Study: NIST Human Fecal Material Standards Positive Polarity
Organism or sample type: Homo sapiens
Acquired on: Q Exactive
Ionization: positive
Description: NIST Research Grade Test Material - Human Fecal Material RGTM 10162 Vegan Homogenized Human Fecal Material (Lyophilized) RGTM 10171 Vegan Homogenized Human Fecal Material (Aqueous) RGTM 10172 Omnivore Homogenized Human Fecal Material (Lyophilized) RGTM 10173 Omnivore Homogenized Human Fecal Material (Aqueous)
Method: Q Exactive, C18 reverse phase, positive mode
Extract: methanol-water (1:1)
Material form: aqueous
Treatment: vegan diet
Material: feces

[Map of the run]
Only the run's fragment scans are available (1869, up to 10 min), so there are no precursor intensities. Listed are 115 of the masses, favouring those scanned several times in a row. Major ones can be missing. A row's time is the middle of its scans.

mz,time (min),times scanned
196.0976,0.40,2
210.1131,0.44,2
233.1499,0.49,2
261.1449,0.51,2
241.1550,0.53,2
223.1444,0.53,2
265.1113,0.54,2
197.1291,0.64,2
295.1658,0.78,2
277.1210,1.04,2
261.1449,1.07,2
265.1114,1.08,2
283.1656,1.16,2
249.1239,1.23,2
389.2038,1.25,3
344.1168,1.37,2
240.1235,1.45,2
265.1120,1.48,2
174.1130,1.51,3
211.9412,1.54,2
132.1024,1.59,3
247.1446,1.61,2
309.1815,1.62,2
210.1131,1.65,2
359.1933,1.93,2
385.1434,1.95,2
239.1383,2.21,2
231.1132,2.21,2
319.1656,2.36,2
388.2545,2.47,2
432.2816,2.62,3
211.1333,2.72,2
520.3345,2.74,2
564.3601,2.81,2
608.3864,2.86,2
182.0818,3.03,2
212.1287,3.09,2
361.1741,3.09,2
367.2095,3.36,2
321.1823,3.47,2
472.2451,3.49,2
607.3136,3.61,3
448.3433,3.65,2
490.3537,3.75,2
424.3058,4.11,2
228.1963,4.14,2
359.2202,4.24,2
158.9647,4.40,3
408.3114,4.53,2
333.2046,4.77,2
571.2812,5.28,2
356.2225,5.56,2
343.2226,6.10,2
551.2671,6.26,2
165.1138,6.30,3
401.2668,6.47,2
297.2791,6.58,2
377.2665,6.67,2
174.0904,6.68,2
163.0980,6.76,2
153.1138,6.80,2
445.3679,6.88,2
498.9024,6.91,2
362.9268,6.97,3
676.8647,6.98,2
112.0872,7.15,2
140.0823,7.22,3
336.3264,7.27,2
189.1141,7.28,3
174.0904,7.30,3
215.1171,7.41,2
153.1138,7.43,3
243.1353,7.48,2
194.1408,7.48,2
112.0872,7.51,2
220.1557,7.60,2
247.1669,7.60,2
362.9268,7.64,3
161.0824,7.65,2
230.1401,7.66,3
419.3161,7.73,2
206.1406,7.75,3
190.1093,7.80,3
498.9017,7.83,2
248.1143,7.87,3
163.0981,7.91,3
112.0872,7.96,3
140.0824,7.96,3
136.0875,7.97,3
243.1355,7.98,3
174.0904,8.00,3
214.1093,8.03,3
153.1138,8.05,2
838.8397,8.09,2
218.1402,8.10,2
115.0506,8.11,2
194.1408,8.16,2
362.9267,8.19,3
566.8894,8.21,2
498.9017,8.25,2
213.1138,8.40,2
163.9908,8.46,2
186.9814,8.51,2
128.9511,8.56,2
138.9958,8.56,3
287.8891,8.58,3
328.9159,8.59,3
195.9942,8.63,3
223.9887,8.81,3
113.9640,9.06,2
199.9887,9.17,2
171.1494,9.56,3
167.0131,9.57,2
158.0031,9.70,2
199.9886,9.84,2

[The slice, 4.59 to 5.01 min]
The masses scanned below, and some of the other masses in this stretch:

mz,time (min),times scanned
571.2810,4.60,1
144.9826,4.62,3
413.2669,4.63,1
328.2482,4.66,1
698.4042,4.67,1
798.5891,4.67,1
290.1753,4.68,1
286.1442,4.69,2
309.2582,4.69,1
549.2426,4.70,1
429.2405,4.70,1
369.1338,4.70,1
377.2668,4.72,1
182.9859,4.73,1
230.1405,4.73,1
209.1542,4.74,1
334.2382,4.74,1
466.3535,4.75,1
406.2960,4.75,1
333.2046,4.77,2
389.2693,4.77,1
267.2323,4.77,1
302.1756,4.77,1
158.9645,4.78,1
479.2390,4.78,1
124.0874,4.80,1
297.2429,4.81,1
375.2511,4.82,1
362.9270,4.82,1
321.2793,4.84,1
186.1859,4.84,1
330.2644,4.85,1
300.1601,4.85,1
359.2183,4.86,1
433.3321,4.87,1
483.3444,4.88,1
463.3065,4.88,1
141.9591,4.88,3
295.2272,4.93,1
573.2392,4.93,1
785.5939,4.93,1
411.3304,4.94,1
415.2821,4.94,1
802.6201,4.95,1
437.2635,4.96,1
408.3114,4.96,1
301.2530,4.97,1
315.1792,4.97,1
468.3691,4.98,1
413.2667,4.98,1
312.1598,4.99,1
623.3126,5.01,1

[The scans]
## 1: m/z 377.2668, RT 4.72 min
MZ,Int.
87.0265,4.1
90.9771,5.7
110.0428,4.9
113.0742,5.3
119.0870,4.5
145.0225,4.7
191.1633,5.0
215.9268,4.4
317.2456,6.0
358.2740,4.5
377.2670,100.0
Ion formula probably C21H38NaO4+. A better scan would help confirm this.

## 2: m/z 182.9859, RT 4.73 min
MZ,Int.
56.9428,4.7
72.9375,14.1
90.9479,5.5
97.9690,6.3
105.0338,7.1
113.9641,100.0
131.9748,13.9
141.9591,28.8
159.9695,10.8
Reads as inorganic or metal-containing ion.

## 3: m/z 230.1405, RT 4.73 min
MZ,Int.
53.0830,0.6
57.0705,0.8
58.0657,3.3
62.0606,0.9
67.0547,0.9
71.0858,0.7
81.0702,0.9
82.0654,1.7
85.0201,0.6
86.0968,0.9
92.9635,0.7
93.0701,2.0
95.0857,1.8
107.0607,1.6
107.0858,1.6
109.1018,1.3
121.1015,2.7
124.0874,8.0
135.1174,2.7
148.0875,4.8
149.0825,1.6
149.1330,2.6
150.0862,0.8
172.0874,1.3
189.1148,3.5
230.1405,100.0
Ion formula probably C12H16N5+.
Fragment ions: 57.0705 C4H9+; 58.0657 C3H8N+; 67.0547 C5H7+; 71.0858 C5H11+; 81.0702 C6H9+; 82.0654 C5H8N+; 86.0968 C5H12N+; 93.0701 C7H9+; 95.0857 C7H11+; 107.0607 C6H7N2+; 107.0858 C8H11+; 109.1018 C8H13+; 121.1015 C9H13+; 124.0874 C6H10N3+; 148.0875 C8H10N3+; 149.0825 C7H9N4+; 172.0874 C10H10N3+; 189.1148 C10H13N4+; 230.1405 C12H16N5+ (precursor)

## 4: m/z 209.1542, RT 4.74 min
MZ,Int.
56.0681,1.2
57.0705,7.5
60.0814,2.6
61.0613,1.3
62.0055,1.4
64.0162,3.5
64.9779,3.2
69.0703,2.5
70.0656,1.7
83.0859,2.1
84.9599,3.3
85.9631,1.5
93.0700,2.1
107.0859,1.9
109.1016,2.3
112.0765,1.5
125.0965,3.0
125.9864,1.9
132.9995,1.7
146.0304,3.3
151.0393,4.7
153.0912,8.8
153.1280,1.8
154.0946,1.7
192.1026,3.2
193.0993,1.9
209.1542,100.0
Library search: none. No confident formula. Neutral losses: C4H8 to 153.0912. Fragments with one fitting formula: 153.1280 C10H17O+, 125.0965 C8H13O+, 109.1016 C8H13+, 107.0859 C8H11+, 93.0700 C7H9+, 83.0859 C6H11+, 69.0703 C5H9+, 60.0814 C3H10N+, 57.0705 C4H9+.

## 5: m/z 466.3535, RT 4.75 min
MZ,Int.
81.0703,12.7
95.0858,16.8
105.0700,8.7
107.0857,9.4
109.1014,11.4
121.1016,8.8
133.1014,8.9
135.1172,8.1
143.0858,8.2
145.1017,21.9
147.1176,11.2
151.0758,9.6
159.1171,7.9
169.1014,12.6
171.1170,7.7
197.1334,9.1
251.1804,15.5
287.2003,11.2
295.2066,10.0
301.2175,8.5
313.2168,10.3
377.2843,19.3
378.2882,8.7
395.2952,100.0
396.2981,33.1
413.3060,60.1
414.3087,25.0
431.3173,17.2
Likely formula C27H44O5 ([M+NH4]+, ion C27H48NO5+). Class: Steroids and steroid derivatives.
Fragment ions: 81.0703 C6H9+; 95.0858 C7H11+; 105.0700 C8H9+; 107.0857 C8H11+; 109.1014 C8H13+; 121.1016 C9H13+; 133.1014 C10H13+; 135.1172 C10H15+; 143.0858 C11H11+; 145.1017 C11H13+; 147.1176 C11H15+; 151.0758 C9H11O2+; 159.1171 C12H15+; 169.1014 C13H13+; 171.1170 C13H15+; 197.1334 C15H17+; 251.1804 C19H23+; 377.2843 C27H37O+; 395.2952 C27H39O2+; 413.3060 C27H41O3+; 431.3173 C27H43O4+
Chance of each structure for C27H44O5 [M+NH4]+: CC(=CCCC(C)C1CCC2C3C(O)CC4CC(O)CCC4(C)C3CC(O)C12C)C(=O)O, p=0.30; C=CCC1C(O)C2C(CC(O)C3(C)C(C(C)CCC(=O)O)CCC23)C2(C)CCC(O)CC12, p=0.07; other, p=0.63

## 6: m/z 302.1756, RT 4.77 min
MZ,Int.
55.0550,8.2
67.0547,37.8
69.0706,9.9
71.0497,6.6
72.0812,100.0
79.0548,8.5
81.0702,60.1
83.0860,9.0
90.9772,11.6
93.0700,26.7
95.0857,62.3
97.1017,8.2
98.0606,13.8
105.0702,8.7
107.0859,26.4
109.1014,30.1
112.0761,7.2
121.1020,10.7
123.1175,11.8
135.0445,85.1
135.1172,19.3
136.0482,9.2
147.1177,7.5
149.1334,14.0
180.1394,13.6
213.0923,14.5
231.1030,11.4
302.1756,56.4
Tentatively Piperamide-C7:1, O=C(CCCCC=Cc1ccc2c(c1)OCO2)N1CCCC1 (C18H23NO3, [M+H]+). Class: Benzodioxoles.
Fragment ions: 55.0550 C4H7+; 67.0547 C5H7+; 69.0706 C5H9+; 71.0497 C4H7O+; 72.0812 C4H10N+; 79.0548 C6H7+; 81.0702 C6H9+; 83.0860 C6H11+; 93.0700 C7H9+; 95.0857 C7H11+; 97.1017 C7H13+; 98.0606 C5H8NO+; 105.0702 C8H9+; 107.0859 C8H11+; 109.1014 C8H13+; 112.0761 C6H10NO+; 121.1020 C9H13+; 123.1175 C9H15+; 135.0445 C8H7O2+; 135.1172 C10H15+; 147.1177 C11H15+; 149.1334 C11H17+; 180.1394 C11H18NO+; 213.0923 C14H13O2+; 231.1030 C14H15O3+; 302.1756 C18H24NO3+ (precursor)
Chance of each structure for C18H23NO3 [M+H]+: Piperamide-C7:1, O=C(CCCCC=Cc1ccc2c(c1)OCO2)N1CCCC1, p=0.70; other, p=0.30

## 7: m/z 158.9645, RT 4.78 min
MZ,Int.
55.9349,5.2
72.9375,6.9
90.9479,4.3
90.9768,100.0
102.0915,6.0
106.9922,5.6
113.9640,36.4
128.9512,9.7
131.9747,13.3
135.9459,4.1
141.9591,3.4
Reads as salt cluster ion.

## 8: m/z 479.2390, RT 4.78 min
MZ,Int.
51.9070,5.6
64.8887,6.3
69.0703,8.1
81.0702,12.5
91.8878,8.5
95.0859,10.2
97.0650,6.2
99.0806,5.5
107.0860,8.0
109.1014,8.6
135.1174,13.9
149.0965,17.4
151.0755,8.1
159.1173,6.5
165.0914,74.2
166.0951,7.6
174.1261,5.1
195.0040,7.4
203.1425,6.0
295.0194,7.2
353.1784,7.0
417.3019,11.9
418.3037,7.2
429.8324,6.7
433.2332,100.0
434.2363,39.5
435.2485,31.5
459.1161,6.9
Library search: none. No confident formula. Neutral losses: CO2 to 435.2485, CH2O2 to 433.2332. Fragments with one fitting formula: 165.0914 C10H13O2+, 159.1173 C12H15+, 149.0965 C10H13O+, 135.1174 C10H15+, 109.1014 C8H13+, 107.0860 C8H11+, 99.0806 C6H11O+, 97.0650 C6H9O+, 95.0859 C7H11+, 81.0702 C6H9+, 69.0703 C5H9+.

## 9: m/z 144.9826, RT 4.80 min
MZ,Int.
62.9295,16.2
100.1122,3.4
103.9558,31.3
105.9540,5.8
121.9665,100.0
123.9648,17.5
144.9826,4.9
Reads as inorganic or metal-containing ion.

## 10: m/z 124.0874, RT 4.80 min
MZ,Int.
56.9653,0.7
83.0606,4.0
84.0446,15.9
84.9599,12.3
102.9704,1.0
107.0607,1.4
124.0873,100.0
Ion formula probably C6H10N3+.

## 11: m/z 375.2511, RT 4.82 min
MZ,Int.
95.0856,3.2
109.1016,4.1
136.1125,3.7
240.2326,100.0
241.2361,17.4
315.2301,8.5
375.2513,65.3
Ion formula probably C21H36NaO4+. Much of the strong signal is not assigned to this ion.

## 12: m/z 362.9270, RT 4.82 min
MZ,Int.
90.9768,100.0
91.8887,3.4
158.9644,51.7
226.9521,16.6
Reads as salt cluster ion.

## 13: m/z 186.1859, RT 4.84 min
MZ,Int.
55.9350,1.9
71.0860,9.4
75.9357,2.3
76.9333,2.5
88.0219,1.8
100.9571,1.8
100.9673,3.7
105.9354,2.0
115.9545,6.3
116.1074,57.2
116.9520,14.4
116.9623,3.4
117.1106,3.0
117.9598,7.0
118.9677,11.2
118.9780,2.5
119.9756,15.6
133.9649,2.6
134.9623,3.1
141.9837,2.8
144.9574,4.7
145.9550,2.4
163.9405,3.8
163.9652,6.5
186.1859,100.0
Likely formula C11H23NO ([M+H]+, ion C11H24NO+).
Fragment ions: 71.0860 C5H11+; 116.1074 C6H14NO+; 186.1859 C11H24NO+ (precursor)
Chance of each structure for C11H23NO [M+H]+: CCC(C)CNC(=O)C(C)C(C)C (in silico), p=0.08; N-[(2S)-2-methylbutyl]hexanamide, CCCCCC(=O)NCC(C)CC, p=0.07; 3-methyl-N-(2-methylbutyl)pentanamide, CCC(C)CNC(=O)CC(C)CC, p=0.06; N-pentylhexanamide, CCCCCNC(=O)CCCCC, p=0.03; other, p=0.76

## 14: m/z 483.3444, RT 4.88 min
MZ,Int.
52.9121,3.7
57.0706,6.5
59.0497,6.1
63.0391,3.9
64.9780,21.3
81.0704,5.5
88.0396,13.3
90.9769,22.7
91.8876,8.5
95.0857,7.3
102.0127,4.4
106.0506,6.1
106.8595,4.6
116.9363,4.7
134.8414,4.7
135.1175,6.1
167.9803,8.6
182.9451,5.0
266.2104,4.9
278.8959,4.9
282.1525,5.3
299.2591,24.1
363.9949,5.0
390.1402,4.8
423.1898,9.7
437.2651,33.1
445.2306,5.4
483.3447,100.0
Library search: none. No confident formula. Fragments with one fitting formula: 135.1175 C10H15+, 95.0857 C7H11+, 88.0396 C3H6NO2+, 81.0704 C6H9+, 59.0497 C3H7O+.

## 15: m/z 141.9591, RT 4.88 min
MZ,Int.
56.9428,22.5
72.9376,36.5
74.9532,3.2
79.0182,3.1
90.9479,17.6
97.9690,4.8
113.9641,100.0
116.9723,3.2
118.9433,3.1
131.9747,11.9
Reads as inorganic or metal-containing ion.

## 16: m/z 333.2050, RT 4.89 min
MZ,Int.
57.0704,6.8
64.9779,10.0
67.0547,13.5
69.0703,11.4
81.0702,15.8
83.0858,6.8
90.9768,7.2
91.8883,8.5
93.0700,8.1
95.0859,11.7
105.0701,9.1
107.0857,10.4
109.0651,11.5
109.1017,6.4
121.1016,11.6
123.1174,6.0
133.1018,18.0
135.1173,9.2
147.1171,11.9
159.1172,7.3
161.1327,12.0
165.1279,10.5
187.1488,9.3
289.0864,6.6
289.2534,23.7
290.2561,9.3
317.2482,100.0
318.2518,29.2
Ion formula probably C18H30NaO4+. This ion alone may not settle the call. Much of the strong signal is not assigned to this ion.

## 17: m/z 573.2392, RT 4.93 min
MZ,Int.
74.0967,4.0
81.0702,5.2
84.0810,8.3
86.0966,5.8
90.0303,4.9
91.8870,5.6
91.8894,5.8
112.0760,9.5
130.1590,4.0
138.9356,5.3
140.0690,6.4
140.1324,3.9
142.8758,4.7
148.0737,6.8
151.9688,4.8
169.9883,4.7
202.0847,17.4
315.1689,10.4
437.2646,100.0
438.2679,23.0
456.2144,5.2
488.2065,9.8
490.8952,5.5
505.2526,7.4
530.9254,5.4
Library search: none. No confident formula. Fragments with one fitting formula: 112.0760 C6H10NO+, 86.0966 C5H12N+, 84.0810 C5H10N+, 81.0702 C6H9+.

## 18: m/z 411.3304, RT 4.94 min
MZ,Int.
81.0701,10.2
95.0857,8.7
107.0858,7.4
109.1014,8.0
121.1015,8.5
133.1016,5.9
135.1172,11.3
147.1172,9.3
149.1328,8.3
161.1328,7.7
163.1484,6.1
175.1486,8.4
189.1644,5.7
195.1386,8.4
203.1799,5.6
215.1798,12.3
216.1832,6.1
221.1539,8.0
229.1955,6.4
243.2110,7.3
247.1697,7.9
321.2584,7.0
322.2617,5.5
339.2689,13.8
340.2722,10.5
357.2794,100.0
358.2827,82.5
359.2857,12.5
Ion formula probably C24H44NO4+. The selected precursor is its M+1 isotope peak.

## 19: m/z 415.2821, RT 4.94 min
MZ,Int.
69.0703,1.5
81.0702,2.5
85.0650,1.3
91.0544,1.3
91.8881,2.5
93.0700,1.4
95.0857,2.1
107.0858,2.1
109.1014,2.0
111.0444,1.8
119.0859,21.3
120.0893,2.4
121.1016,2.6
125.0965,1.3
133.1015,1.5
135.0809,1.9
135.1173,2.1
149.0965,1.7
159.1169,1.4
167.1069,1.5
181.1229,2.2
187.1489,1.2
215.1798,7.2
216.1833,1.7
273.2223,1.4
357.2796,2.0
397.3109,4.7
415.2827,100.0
Ion formula probably C24H40NaO4+.
Fragment ions: 69.0703 C5H9+; 81.0702 C6H9+; 85.0650 C5H9O+; 91.0544 C7H7+; 93.0700 C7H9+; 95.0857 C7H11+; 107.0858 C8H11+; 109.1014 C8H13+; 111.0444 C6H7O2+; 119.0859 C9H11+; 121.1016 C9H13+; 125.0965 C8H13O+; 133.1015 C10H13+; 135.0809 C9H11O+; 135.1173 C10H15+; 149.0965 C10H13O+; 159.1169 C12H15+; 167.1069 C10H15O2+; 181.1229 C11H17O2+; 187.1489 C14H19+; 215.1798 C16H23+; 273.2223 C19H29O+; 357.2796 C24H37O2+; 415.2827 C24H40NaO4+ (precursor)
Chance of each structure for C24H40O4 [M+Na]+: Deoxycholic acid, CC(CCC(=O)O)C1CCC2C3CCC4CC(O)CCC4(C)C3CC(O)C12C, p=0.10; ChenoDeoxyCholic acid, CC(CCC(=O)O)C1CCC2C3C(O)CC4CC(O)CCC4(C)C3CCC12C, p=0.10; Hyodeoxycholic acid, CC(CCC(=O)O)C1CCC2C3CC(O)C4CC(O)CCC4(C)C3CCC12C, p=0.05; CC(CCC(=O)O)C1CCC2C3CCC4CC(O)CCC4(C)C3C(O)CC12C, p=0.04; Isodeoxycholic acid, CC(CCC(=O)O)C1CCC2C3C(O)CC4CCCCC4(C)C3CC(O)C12C, p=0.03; other, p=0.68

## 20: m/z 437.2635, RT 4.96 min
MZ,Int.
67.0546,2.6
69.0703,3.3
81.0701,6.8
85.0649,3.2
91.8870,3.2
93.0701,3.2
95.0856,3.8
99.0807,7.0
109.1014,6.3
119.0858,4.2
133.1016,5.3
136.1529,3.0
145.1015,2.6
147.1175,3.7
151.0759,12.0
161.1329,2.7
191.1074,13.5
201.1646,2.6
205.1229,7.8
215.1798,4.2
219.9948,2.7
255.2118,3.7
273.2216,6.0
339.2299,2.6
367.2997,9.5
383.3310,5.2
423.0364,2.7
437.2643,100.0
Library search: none. No confident formula. Fragments with one fitting formula: 161.1329 C12H17+, 151.0759 C9H11O2+, 147.1175 C11H15+, 145.1015 C11H13+, 133.1016 C10H13+, 119.0858 C9H11+, 109.1014 C8H13+, 99.0807 C6H11O+, 95.0856 C7H11+, 93.0701 C7H9+, 85.0649 C5H9O+, 81.0701 C6H9+, 69.0703 C5H9+, 67.0546 C5H7+.

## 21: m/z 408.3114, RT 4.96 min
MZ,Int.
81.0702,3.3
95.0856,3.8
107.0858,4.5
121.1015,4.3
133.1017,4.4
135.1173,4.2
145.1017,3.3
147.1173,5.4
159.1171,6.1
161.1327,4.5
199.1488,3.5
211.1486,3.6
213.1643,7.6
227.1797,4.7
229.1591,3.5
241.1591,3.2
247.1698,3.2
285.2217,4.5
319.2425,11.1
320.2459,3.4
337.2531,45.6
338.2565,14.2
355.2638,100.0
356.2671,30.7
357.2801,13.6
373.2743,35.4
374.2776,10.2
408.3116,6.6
Tentatively 7alpha-hydroxy-3-oxo-5beta-cholan-24-oate, CC(CCC(=O)O)C1CCC2C3C(O)CC4CC(=O)CCC4(C)C3CCC12C or a related isomer (C24H38O4, [M+NH4]+). Class: Steroids and steroid derivatives.
Fragment ions: 107.0858 C8H11+; 121.1015 C9H13+; 133.1017 C10H13+; 135.1173 C10H15+; 147.1173 C11H15+; 159.1171 C12H15+; 161.1327 C12H17+; 213.1643 C16H21+; 319.2425 C24H31+; 337.2531 C24H33O+; 355.2638 C24H35O2+; 373.2743 C24H37O3+; 408.3116 C24H42NO4+ (precursor)
Chance of each structure for C24H38O4 [M+NH4]+: 7alpha-hydroxy-3-oxo-5beta-cholan-24-oate, CC(CCC(=O)O)C1CCC2C3C(O)CC4CC(=O)CCC4(C)C3CCC12C, p=0.42; 12alpha-hydroxy-3-oxo-5beta-cholan-24-oate, CC(CCC(=O)O)C1CCC2C3CCC4CC(=O)CCC4(C)C3CC(O)C12C, p=0.24; 3beta-Hydroxy-11-oxo-5beta-cholan-24-oic Acid, CC(CCC(=O)O)C1CCC2C3CCC4CC(O)CCC4(C)C3C(=O)CC12C, p=0.06; CC(CCC(=O)O)C1CCC2C3CC(=O)C4CC(O)CCC4(C)C3CCC12C, p=0.05; other, p=0.23

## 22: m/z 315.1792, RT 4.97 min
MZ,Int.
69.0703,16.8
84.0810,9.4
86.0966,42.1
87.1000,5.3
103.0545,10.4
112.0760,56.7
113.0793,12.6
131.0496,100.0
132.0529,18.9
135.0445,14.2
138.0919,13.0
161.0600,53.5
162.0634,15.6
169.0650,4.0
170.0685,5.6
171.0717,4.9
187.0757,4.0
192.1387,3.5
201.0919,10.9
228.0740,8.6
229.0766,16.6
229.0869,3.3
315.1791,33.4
Ion formula probably C19H24NO3+. The selected precursor is its M+1 isotope peak.

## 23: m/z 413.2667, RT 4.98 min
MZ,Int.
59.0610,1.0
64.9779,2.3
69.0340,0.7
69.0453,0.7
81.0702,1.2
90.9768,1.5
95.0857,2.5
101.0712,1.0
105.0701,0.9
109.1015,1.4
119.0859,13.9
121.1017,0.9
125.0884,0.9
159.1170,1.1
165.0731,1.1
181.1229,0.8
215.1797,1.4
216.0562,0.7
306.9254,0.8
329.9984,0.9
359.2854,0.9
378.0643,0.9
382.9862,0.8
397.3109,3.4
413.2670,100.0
Appears at about the same time as scan 21, and together they fit one molecule, C24H38O4, as [M+NH4]+ there and [M+Na]+ here. Tentatively 7alpha-hydroxy-3-oxo-5beta-cholan-24-oate, CC(CCC(=O)O)C1CCC2C3C(O)CC4CC(=O)CCC4(C)C3CCC12C or a related isomer (C24H38O4, [M+Na]+).
Fragment ions: 69.0340 C4H5O+; 81.0702 C6H9+; 95.0857 C7H11+; 105.0701 C8H9+; 109.1015 C8H13+; 119.0859 C9H11+; 121.1017 C9H13+; 159.1170 C12H15+; 181.1229 C11H17O2+; 215.1797 C16H23+; 413.2670 C24H38NaO4+ (precursor)
Chance of each structure for C24H38O4 [M+Na]+: 7alpha-hydroxy-3-oxo-5beta-cholan-24-oate, CC(CCC(=O)O)C1CCC2C3C(O)CC4CC(=O)CCC4(C)C3CCC12C, p=0.41; 12alpha-hydroxy-3-oxo-5beta-cholan-24-oate, CC(CCC(=O)O)C1CCC2C3CCC4CC(=O)CCC4(C)C3CC(O)C12C, p=0.07; CC(CCC(=O)O)C1CCC2C3CC(=O)C4CC(O)CCC4(C)C3CCC12C, p=0.06; other, p=0.46

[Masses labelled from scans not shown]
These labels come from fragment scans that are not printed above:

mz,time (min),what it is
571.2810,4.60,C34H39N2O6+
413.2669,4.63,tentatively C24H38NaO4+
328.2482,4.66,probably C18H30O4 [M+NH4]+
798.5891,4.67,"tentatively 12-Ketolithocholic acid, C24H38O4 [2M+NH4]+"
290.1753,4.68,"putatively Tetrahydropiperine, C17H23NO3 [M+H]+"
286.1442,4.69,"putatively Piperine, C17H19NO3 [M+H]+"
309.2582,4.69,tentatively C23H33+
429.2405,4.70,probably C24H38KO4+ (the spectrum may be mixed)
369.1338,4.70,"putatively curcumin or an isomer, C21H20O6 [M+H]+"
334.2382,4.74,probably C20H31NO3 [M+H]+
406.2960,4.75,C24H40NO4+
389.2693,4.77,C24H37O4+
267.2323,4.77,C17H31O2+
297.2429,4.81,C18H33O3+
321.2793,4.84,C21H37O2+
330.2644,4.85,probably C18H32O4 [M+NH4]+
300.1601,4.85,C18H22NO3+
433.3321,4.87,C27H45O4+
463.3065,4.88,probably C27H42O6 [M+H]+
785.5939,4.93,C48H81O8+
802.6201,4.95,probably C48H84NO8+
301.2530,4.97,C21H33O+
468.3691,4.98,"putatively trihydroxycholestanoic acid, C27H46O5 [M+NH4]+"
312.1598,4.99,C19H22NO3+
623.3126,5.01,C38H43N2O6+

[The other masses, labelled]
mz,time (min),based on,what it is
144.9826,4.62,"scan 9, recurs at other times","probably an inorganic or metal-containing ion (perhaps background, or a peak's tail)"
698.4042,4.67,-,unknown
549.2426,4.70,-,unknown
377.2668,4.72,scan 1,tentatively C21H38NaO4+
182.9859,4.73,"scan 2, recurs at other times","probably an inorganic or metal-containing ion (perhaps background, or a peak's tail)"
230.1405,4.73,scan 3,tentatively C12H16N5+
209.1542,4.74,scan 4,unknown
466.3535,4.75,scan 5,probably C27H44O5 [M+NH4]+
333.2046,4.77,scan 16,tentatively C18H30NaO4+ (the spectrum may be mixed)
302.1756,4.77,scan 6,"tentatively Piperamide-C7:1, C18H23NO3 [M+H]+"
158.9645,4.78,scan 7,probably a salt cluster ion
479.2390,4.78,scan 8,unknown
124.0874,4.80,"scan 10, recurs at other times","tentatively C6H10N3+ (perhaps background, or a peak's tail)"
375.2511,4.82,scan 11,tentatively C21H36NaO4+ (the spectrum may be mixed)
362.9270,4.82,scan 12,probably a salt cluster ion
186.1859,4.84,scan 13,probably C11H23NO [M+H]+
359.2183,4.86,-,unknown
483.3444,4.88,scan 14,unknown
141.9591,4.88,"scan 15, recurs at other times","probably an inorganic or metal-containing ion (perhaps background, or a peak's tail)"
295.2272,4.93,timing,probably [M+H-H2O]+ of the molecule that gives 330.2644 (C18H32O4)
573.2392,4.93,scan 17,unknown
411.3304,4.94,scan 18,perhaps an isotope peak of C24H44NO4+
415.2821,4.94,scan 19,tentatively C24H40NaO4+
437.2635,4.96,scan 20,unknown
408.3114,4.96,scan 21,"tentatively 7alpha-hydroxy-3-oxo-5beta-cholan-24-oate or an isomer, C24H38O4 [M+NH4]+"
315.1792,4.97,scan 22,perhaps an isotope peak of C19H24NO3+
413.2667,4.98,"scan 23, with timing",probably [M+Na]+ of the molecule that gives 408.3114 (tentatively 7alpha-hydroxy-3-oxo-5beta-cholan-24-oate or an isomer)

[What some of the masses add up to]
- At 4.85 min, 2 masses probably come from one molecule, C18H32O4: 330.2644 [M+NH4]+ and 295.2272 [M+H-H2O]+.
- At 4.96 min, 2 masses probably come from one molecule, tentatively 7alpha-hydroxy-3-oxo-5beta-cholan-24-oate or an isomer (C24H38O4): 408.3114 [M+NH4]+ and 413.2667 [M+Na]+.